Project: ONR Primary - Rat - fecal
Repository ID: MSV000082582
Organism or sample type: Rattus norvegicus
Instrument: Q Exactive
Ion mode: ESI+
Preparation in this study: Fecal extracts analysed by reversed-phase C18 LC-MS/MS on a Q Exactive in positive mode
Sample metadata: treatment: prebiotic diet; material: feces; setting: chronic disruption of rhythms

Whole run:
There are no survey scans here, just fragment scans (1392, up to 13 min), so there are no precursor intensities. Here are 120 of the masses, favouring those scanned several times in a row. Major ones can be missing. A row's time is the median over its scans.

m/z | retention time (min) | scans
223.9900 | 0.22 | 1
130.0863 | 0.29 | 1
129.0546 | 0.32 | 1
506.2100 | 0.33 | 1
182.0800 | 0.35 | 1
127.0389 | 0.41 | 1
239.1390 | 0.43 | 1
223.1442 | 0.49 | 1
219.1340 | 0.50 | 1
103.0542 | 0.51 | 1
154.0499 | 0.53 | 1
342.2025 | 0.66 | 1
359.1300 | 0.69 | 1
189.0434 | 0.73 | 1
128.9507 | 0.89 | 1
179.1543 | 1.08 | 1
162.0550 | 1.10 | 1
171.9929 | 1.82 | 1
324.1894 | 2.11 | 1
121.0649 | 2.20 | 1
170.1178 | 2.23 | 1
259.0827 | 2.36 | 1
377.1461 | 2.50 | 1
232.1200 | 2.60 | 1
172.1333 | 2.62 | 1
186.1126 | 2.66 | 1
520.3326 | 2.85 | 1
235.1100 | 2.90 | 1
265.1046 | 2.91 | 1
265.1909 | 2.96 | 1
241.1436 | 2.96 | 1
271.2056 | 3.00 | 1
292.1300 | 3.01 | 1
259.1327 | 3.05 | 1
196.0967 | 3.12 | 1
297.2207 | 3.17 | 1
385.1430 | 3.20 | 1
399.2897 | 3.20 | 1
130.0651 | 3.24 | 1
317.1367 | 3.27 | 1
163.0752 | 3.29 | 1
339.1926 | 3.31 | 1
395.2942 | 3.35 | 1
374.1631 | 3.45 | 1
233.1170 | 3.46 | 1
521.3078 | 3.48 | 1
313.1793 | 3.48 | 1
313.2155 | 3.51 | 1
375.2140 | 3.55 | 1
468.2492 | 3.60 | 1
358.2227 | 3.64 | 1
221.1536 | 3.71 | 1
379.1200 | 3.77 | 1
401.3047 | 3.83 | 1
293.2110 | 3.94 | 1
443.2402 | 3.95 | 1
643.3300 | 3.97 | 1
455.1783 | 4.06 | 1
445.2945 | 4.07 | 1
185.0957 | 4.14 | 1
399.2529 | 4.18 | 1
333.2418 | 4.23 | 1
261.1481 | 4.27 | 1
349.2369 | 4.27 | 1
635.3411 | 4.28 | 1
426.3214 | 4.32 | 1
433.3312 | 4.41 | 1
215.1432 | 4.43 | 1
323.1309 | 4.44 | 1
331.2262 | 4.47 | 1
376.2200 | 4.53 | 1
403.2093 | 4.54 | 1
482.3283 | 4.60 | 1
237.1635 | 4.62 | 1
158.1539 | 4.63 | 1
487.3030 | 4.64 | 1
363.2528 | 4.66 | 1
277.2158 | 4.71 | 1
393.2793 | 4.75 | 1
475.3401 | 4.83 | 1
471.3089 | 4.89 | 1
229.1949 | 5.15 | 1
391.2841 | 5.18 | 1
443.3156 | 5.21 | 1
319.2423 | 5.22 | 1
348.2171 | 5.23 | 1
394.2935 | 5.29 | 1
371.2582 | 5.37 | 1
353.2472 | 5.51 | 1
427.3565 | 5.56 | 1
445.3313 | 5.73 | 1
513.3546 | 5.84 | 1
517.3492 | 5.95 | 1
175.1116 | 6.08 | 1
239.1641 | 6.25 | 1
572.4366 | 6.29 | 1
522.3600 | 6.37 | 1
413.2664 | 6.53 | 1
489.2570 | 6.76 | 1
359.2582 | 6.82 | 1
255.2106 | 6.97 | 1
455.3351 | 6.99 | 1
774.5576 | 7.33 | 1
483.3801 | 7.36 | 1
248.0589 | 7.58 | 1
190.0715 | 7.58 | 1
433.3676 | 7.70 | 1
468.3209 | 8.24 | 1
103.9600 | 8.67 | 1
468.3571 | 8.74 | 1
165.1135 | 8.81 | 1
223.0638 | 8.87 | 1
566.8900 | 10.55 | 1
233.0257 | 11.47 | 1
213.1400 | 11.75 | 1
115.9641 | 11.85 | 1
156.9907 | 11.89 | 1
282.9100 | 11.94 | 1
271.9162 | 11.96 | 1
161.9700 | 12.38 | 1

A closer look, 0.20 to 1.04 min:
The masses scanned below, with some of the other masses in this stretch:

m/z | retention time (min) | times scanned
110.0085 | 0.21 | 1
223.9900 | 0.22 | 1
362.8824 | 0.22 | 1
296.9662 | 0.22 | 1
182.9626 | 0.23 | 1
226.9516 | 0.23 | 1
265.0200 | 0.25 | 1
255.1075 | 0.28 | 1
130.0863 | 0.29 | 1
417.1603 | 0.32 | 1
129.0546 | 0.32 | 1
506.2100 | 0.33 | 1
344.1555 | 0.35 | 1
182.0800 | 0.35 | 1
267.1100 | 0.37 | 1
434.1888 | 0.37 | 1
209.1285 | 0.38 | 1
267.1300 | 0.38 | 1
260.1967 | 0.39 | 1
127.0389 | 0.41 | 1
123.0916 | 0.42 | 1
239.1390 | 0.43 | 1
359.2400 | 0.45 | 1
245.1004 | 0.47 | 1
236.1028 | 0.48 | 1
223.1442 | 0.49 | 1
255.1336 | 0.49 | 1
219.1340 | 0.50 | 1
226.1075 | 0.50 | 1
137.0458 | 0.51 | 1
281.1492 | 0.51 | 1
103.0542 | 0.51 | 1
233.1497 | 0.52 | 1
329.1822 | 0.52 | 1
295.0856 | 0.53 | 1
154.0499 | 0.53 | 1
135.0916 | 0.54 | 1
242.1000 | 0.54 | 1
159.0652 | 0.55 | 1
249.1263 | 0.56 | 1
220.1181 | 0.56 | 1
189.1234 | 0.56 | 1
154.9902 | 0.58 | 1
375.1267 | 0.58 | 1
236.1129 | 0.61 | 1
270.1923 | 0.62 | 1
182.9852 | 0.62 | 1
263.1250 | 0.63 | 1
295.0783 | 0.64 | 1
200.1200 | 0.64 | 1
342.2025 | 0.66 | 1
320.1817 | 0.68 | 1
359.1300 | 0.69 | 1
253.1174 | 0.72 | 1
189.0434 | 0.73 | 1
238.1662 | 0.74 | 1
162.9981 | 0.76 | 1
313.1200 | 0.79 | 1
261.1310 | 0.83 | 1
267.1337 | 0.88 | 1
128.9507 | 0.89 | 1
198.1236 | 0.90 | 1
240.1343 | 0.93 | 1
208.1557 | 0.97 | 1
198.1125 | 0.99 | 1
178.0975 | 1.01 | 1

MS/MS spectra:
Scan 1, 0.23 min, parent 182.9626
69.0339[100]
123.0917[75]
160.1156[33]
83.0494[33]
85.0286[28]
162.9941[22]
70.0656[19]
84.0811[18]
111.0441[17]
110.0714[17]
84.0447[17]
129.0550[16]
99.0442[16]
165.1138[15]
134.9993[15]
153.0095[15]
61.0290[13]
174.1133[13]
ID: Unassigned.

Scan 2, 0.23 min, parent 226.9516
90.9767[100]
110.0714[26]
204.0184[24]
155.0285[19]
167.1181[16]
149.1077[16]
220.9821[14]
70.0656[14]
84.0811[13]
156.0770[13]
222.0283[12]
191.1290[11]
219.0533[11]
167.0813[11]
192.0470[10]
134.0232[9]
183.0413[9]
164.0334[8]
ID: No annotation.

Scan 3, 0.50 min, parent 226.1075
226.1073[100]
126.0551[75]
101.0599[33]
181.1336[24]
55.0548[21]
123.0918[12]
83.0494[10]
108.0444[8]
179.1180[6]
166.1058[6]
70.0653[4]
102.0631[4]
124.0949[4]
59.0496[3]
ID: Ion C11H16NO4+, likely [M+H]+ of C11H15NO4; structure open.
Structure candidates for C11H15NO4 [M+H]+, most likely first:
- 5-(3-hydroxy-2-methyl-4-oxo-1-pyridinyl)pentanoic acid, Cc1c(O)c(=O)ccn1CCCCC(=O)O: 24%
- not listed: 76%
Peak formulas, by exact mass:
- 55.0548 C4H7+
- 59.0496 C3H7O+
- 70.0653 C4H8N+
- 83.0494 C5H7O+
- 101.0599 C5H9O2+
- 108.0444 C6H6NO+
- 126.0551 C6H8NO2+
- 226.1073 precursor

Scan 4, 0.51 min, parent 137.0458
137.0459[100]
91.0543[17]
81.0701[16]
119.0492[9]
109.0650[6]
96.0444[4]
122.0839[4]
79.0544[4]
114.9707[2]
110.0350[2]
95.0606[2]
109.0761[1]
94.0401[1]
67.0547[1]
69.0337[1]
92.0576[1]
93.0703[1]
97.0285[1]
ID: Ion C5H5N4O+, likely [M+H]+ of C5H4N4O; structure open.

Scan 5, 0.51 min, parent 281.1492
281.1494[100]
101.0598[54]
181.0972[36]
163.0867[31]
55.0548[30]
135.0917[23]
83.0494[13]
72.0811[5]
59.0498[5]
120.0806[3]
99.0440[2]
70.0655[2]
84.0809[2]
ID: Best ion formula, uncertain: C14H21N2O4+. Another ion of the same compound would help confirm this.
Peak formulas, by exact mass:
- 55.0548 C4H7+
- 59.0498 C3H7O+
- 70.0655 C4H8N+
- 72.0811 C4H10N+
- 83.0494 C5H7O+
- 84.0809 C5H10N+
- 99.0440 C5H7O2+
- 101.0598 C5H9O2+
- 120.0806 C8H10N+
- 135.0917 C8H11N2+
- 163.0867 C9H11N2O+
- 181.0972 C9H13N2O2+
- 281.1494 precursor

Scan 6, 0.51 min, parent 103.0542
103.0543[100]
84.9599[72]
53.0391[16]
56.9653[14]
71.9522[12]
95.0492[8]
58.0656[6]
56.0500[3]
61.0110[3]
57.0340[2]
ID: Composition C8H7+; not identified further. A better scan would help confirm this.

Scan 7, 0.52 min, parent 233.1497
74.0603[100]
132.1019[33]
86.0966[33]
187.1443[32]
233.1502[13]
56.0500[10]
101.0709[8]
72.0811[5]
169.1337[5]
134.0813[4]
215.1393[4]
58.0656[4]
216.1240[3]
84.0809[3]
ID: Ion C10H21N2O4+, likely [M+H]+ of C10H20N2O4; structure open. Class: Carboxylic acids and derivatives.
Peak formulas, by exact mass:
- 56.0500 C3H6N+
- 72.0811 C4H10N+
- 74.0603 C3H8NO+
- 86.0966 C5H12N+
- 101.0709 C4H9N2O+
- 132.1019 C6H14NO2+
- 134.0813 C5H12NO3+ (loss of C5H9NO)
- 169.1337 C9H17N2O+ (loss of CH2O2 + H2O)
- 187.1443 C9H19N2O2+ (loss of CH2O2)
- 215.1393 C10H19N2O3+ (loss of H2O)
- 233.1502 precursor

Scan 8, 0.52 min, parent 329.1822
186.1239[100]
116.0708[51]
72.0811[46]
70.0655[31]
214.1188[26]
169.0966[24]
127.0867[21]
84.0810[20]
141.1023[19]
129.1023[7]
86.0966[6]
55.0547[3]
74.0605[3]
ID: [M+H]+ of C14H24N4O5; a weak lead is Asn-Val-Pro, CC(C)C(NC(=O)C(N)CC(N)=O)C(=O)N1CCCC1C(=O)O or something close to it. Class: Carboxylic acids and derivatives.
Peak formulas, by exact mass:
- 70.0655 C4H8N+
- 72.0811 C4H10N+
- 84.0810 C5H10N+
- 86.0966 C5H12N+
- 116.0708 C5H10NO2+
- 127.0867 C6H11N2O+
- 129.1023 C6H13N2O+
- 141.1023 C7H13N2O+
- 169.0966 C8H13N2O2+
- 186.1239 C8H16N3O2+
- 214.1188 C9H16N3O3+

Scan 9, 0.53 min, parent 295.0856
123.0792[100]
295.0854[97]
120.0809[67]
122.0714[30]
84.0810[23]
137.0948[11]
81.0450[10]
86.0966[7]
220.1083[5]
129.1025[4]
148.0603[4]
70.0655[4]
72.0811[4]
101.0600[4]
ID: Ion C12H15N4O3S+, likely [M+H]+ of C12H14N4O3S; structure open.
Structure candidates for C12H14N4O3S [M+H]+, most likely first:
- Cc1ncc(Cn2c(C)c(CC(=O)O)sc2=O)c(N)n1 (in silico): 13%
- not listed: 87%
Peak formulas, by exact mass:
- 81.0450 C4H5N2+
- 84.0810 C5H10N+
- 120.0809 C8H10N+
- 122.0714 C6H8N3+
- 123.0792 C6H9N3+•
- 137.0948 C7H11N3+•
- 220.1083 C11H14N3O2+ (loss of CHNOS)
- 295.0854 precursor

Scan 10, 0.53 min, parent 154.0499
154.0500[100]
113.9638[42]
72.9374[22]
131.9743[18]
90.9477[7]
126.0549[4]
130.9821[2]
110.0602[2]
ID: Reads as inorganic or metal-containing ion.

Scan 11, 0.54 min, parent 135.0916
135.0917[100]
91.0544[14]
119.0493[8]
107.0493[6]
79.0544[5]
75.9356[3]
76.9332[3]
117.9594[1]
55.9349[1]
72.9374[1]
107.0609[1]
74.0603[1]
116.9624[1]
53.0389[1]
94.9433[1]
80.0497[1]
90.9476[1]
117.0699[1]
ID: Composition C8H11N2+; not identified further.

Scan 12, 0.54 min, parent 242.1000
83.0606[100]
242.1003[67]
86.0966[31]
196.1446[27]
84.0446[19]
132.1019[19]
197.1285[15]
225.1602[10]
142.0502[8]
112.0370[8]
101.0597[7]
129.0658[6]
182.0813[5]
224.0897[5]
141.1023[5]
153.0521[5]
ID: Composition C9H17NNaO5+; not identified further.

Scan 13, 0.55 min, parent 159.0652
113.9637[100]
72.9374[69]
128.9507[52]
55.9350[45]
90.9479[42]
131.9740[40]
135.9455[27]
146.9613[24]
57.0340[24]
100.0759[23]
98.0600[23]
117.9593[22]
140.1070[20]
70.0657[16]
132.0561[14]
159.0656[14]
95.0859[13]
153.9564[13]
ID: Small ions: 132.0561 C7H6N3+, 98.0600 C5H8NO+, 57.0340 C3H5O+.

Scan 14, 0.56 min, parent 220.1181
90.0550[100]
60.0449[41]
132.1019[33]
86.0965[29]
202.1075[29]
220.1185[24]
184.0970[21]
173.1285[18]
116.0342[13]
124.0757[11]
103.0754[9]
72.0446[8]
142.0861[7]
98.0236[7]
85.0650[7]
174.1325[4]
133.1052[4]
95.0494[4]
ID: Level 3: C9H17NO5 | [M+H]+ | pantothenic acid or isomer | CC(C)(CO)C(O)C(=O)NCCC(=O)O. Belongs to Organic oxygen compounds > Organooxygen compounds.
Peak formulas, by exact mass:
- 72.0446 C3H6NO+
- 85.0650 C5H9O+
- 86.0965 C5H12N+
- 90.0550 C3H8NO2+
- 95.0494 C6H7O+
- 98.0236 C4H4NO2+
- 103.0754 C5H11O2+
- 116.0342 C4H6NO3+
- 124.0757 C7H10NO+
- 142.0861 C7H12NO2+ (loss of C2H6O3)
- 184.0970 C9H14NO3+ (loss of 2 H2O)
- 202.1075 C9H16NO4+ (loss of H2O)
- 220.1185 precursor

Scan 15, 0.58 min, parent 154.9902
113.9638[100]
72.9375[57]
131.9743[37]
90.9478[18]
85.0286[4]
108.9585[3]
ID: Reads as inorganic or metal-containing ion.

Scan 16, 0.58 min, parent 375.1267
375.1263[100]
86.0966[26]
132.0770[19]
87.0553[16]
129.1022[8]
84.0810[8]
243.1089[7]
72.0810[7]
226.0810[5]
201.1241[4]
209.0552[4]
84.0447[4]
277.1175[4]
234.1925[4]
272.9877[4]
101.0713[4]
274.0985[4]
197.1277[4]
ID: Small ions: 129.1022 C6H13N2O+, 101.0713 C4H9N2O+, 87.0553 C3H7N2O+, 86.0966 C5H12N+, 84.0810 C5H10N+, 84.0447 C4H6NO+, 72.0810 C4H10N+. Commonly read as 86.0966 (leucine or isoleucine immonium), 84.0810 (lysine or pipecolate immonium), 84.0447 (glutamate or glutamine fragment), though other structures fit.

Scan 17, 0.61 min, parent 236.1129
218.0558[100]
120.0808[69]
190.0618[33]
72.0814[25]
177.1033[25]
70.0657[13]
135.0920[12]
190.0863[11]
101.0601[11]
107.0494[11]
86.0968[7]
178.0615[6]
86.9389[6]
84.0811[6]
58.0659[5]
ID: Best ion formula, uncertain: C9H18NO6+. A better scan would help confirm this.

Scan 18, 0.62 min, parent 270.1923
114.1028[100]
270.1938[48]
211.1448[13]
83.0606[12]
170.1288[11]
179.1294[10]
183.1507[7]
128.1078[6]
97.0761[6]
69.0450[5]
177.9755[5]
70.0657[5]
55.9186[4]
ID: Best ion formula, uncertain: C12H24N5O2+. Class: Carboxylic acids and derivatives.
Peak formulas, by exact mass:
- 69.0450 C3H5N2+
- 70.0657 C4H8N+
- 83.0606 C4H7N2+
- 97.0761 C5H9N2+
- 114.1028 C5H12N3+
- 128.1078 C7H14NO+
- 170.1288 C8H16N3O+
- 179.1294 C9H15N4+ (loss of C3H9NO2)
- 211.1448 C11H19N2O2+ (loss of CH5N3)
- 270.1938 precursor

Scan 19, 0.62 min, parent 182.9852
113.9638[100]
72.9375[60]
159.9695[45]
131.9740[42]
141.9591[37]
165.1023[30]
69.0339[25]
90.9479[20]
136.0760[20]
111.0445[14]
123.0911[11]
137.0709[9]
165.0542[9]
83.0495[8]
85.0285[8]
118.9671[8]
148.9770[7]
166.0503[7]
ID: Reads as iron adduct ion (FeC5H7N2O2+).

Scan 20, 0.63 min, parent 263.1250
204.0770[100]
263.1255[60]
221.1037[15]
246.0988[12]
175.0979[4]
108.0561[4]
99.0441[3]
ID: Precursor loses NH3 to 246.0988.

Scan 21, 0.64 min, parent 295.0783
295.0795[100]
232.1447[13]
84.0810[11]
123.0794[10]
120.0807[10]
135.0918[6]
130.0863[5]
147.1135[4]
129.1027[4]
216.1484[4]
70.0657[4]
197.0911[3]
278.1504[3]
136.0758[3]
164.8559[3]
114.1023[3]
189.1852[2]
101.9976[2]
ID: Small ions: 130.0863 C6H12NO2+, 120.0807 C8H10N+, 114.1023 C5H12N3+, 84.0810 C5H10N+, 70.0657 C4H8N+. Commonly read as 120.0807 (phenylalanine immonium), 84.0810 (lysine or pipecolate immonium), 70.0657 (proline immonium), though other structures fit.

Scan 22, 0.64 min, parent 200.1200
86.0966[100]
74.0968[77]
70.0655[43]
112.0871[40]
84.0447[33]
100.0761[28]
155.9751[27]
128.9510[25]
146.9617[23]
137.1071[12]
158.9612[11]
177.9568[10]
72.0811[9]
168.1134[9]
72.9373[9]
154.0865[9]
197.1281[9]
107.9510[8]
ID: Small ions: 137.1071 C8H13N2+, 112.0871 C5H10N3+, 86.0966 C5H12N+, 74.0968 C4H12N+, 72.0811 C4H10N+, 70.0655 C4H8N+. Commonly read as 86.0966 (leucine or isoleucine immonium), 70.0655 (proline immonium), though other structures fit.

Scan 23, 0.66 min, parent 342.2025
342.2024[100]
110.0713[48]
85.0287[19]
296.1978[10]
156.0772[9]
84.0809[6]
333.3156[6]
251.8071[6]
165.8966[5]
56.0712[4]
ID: Ion C16H28N3O5+, likely [M+H]+ of C16H27N3O5; structure open. Class: Carboxylic acids and derivatives.
Structure candidates for C16H27N3O5 [M+H]+, most likely first:
- O=C(CC(O)CCCCCCCO)NC(Cc1cnc[nH]1)C(=O)O (in silico): 16%
- not listed: 84%
Peak formulas, by exact mass:
- 84.0809 C5H10N+
- 85.0287 C4H5O2+
- 110.0713 C5H8N3+
- 156.0772 C6H10N3O2+
- 296.1978 C15H26N3O3+ (loss of CH2O2)
- 342.2024 precursor

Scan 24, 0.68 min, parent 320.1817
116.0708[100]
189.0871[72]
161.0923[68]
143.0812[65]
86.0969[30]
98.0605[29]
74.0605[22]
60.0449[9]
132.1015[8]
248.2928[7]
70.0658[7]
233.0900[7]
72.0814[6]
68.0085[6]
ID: Ion C13H26N3O6+, likely [M+H]+ of C13H25N3O6; structure open. Class: Carboxylic acids and derivatives.
Structure candidates for C13H25N3O6 [M+H]+, most likely first:
- Ser-Thr-Ile, CCC(C)C(NC(=O)C(NC(=O)C(N)CO)C(C)O)C(=O)O: 10%
- Ser-Thr-Leu, CC(C)CC(NC(=O)C(NC(=O)C(N)CO)C(C)O)C(=O)O: 10%
- not listed: 80%
Peak formulas, by exact mass:
- 60.0449 C2H6NO+
- 70.0658 C4H8N+
- 72.0814 C4H10N+
- 74.0605 C3H8NO+
- 86.0969 C5H12N+
- 98.0605 C5H8NO+
- 116.0708 C5H10NO2+
- 132.1015 C6H14NO2+
- 143.0812 C6H11N2O2+
- 161.0923 C6H13N2O3+
- 189.0871 C7H13N2O4+

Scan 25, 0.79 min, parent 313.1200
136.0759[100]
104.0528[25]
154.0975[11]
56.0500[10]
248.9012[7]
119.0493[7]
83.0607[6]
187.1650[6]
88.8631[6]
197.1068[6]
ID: Ion C14H21N2O4S+, likely [M+H]+ of C14H20N2O4S; structure open. Class: Carboxylic acids and derivatives.
Structure candidates for C14H20N2O4S [M+H]+, most likely first:
- Tyr-Met, CSCCC(NC(=O)C(N)Cc1ccc(O)cc1)C(=O)O: 9%
- Methionyl-tyrosine, CSCCC(N)C(=O)NC(Cc1ccc(O)cc1)C(=O)O: 9%
- not listed: 82%
Peak formulas, by exact mass:
- 56.0500 C3H6N+
- 83.0607 C4H7N2+
- 104.0528 C4H10NS+
- 119.0493 C8H7O+
- 136.0759 C8H10NO+
- 197.1068 C13H13N2+

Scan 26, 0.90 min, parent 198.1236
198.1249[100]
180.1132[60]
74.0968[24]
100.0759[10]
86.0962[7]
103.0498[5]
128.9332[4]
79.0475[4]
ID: Ion C9H16N3O2+, likely [M+H]+ of C9H15N3O2; structure open.
Structure candidates for C9H15N3O2 [M+H]+, most likely first:
- O=C(O)CCCNCCc1cnc[nH]1 (in silico): 13%
- CC(CC(=O)O)NCCc1c[nH]cn1: 3%
- not listed: 84%
Peak formulas, by exact mass:
- 74.0968 C4H12N+
- 86.0962 C5H12N+
- 100.0759 C5H10NO+ (loss of C4H6N2O)
- 103.0498 C3H7N2O2+ (loss of C6H9N)
- 180.1132 C9H14N3O+ (loss of H2O)
- 198.1249 precursor

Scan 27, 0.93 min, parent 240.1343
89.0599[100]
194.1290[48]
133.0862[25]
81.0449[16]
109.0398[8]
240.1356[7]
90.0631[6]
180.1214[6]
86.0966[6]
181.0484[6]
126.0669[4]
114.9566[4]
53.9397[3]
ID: Ion C11H18N3O3+, likely [M+H]+ of C11H17N3O3; structure open. Class: Carboxylic acids and derivatives.
Structure candidates for C11H17N3O3 [M+H]+, most likely first:
- CCC(C)C(NC(=O)Cc1cnc[nH]1)C(=O)O (in silico): 16%
- not listed: 84%
Peak formulas, by exact mass:
- 81.0449 C4H5N2+
- 86.0966 C5H12N+
- 109.0398 C5H5N2O+
- 126.0669 C5H8N3O+
- 194.1290 C10H16N3O+ (loss of CH2O2)
- 240.1356 precursor

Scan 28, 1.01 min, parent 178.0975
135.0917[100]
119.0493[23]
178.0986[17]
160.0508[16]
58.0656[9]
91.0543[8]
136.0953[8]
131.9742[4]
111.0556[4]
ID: Composition C9H12N3O+; not identified further.
Peak formulas, by exact mass:
- 58.0656 C3H8N+
- 91.0543 C7H7+ (loss of C2H5N3O)
- 119.0493 C8H7O+ (loss of CH5N3)
- 135.0917 C8H11N2+ (loss of HNCO)
- 178.0986 precursor

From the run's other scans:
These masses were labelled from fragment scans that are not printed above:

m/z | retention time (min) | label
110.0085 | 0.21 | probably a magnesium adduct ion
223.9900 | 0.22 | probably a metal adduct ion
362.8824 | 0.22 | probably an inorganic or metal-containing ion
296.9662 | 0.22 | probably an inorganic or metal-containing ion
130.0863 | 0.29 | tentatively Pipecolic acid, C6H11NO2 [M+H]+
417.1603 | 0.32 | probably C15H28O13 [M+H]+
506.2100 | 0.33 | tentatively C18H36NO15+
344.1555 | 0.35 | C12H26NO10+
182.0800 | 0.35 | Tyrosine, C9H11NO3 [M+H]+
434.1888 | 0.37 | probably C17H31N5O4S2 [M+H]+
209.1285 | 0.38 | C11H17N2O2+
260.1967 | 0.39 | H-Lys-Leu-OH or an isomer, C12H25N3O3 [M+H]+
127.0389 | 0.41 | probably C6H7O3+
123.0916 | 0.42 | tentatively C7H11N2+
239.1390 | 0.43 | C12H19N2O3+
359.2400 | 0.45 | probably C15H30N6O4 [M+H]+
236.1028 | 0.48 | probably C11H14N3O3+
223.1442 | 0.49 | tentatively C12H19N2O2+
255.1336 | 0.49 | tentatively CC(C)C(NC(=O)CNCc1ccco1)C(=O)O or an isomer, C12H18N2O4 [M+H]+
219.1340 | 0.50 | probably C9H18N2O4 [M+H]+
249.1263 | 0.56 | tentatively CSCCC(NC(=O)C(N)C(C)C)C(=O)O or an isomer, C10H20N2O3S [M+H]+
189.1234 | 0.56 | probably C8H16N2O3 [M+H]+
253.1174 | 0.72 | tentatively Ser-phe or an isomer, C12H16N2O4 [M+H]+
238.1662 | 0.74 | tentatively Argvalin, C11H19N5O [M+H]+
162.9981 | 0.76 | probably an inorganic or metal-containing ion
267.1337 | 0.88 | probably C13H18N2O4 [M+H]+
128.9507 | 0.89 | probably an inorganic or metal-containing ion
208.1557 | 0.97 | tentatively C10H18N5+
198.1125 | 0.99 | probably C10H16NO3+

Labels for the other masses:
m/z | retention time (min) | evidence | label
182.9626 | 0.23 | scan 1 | unknown
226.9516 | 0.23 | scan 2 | unknown
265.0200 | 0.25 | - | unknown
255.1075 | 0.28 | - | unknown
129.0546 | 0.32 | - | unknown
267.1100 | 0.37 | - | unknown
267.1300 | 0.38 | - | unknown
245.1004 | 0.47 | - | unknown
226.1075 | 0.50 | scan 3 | probably C11H15NO4 [M+H]+
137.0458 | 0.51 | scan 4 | probably C5H4N4O [M+H]+
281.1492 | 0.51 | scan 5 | tentatively C14H21N2O4+
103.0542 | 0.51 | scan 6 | probably C8H7+
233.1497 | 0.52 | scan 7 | probably C10H20N2O4 [M+H]+
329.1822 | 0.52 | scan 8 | tentatively Asn-Val-Pro or an isomer, C14H24N4O5 [M+H]+
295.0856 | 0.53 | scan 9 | probably C12H14N4O3S [M+H]+
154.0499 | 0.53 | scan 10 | probably an inorganic or metal-containing ion
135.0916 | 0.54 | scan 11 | probably C8H11N2+
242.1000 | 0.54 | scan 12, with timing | probably [M+Na]+ of the molecule that gives 220.1181 (tentatively pantothenic acid or an isomer)
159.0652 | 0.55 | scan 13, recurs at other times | unknown (perhaps background, or a peak's tail)
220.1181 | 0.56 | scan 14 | tentatively pantothenic acid or an isomer, C9H17NO5 [M+H]+
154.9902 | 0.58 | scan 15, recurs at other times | probably an inorganic or metal-containing ion (perhaps background, or a peak's tail)
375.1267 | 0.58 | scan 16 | unknown
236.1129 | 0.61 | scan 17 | tentatively C9H18NO6+
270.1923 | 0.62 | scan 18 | tentatively C12H24N5O2+
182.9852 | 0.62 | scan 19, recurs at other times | probably an iron adduct ion (perhaps background, or a peak's tail)
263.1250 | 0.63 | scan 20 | unknown
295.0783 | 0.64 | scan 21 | unknown
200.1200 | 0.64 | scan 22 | unknown
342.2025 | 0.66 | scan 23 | probably C16H27N3O5 [M+H]+
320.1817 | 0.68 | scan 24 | probably C13H25N3O6 [M+H]+
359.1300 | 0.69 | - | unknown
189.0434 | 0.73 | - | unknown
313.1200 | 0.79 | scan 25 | probably C14H20N2O4S [M+H]+
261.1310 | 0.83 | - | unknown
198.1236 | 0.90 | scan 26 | probably C9H15N3O2 [M+H]+
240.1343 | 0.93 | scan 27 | probably C11H17N3O3 [M+H]+
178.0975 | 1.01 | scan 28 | C9H12N3O+

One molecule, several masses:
- At 0.56 min, 2 masses probably come from one molecule, tentatively pantothenic acid or an isomer (C9H17NO5): 220.1181 [M+H]+ and 242.1000 [M+Na]+.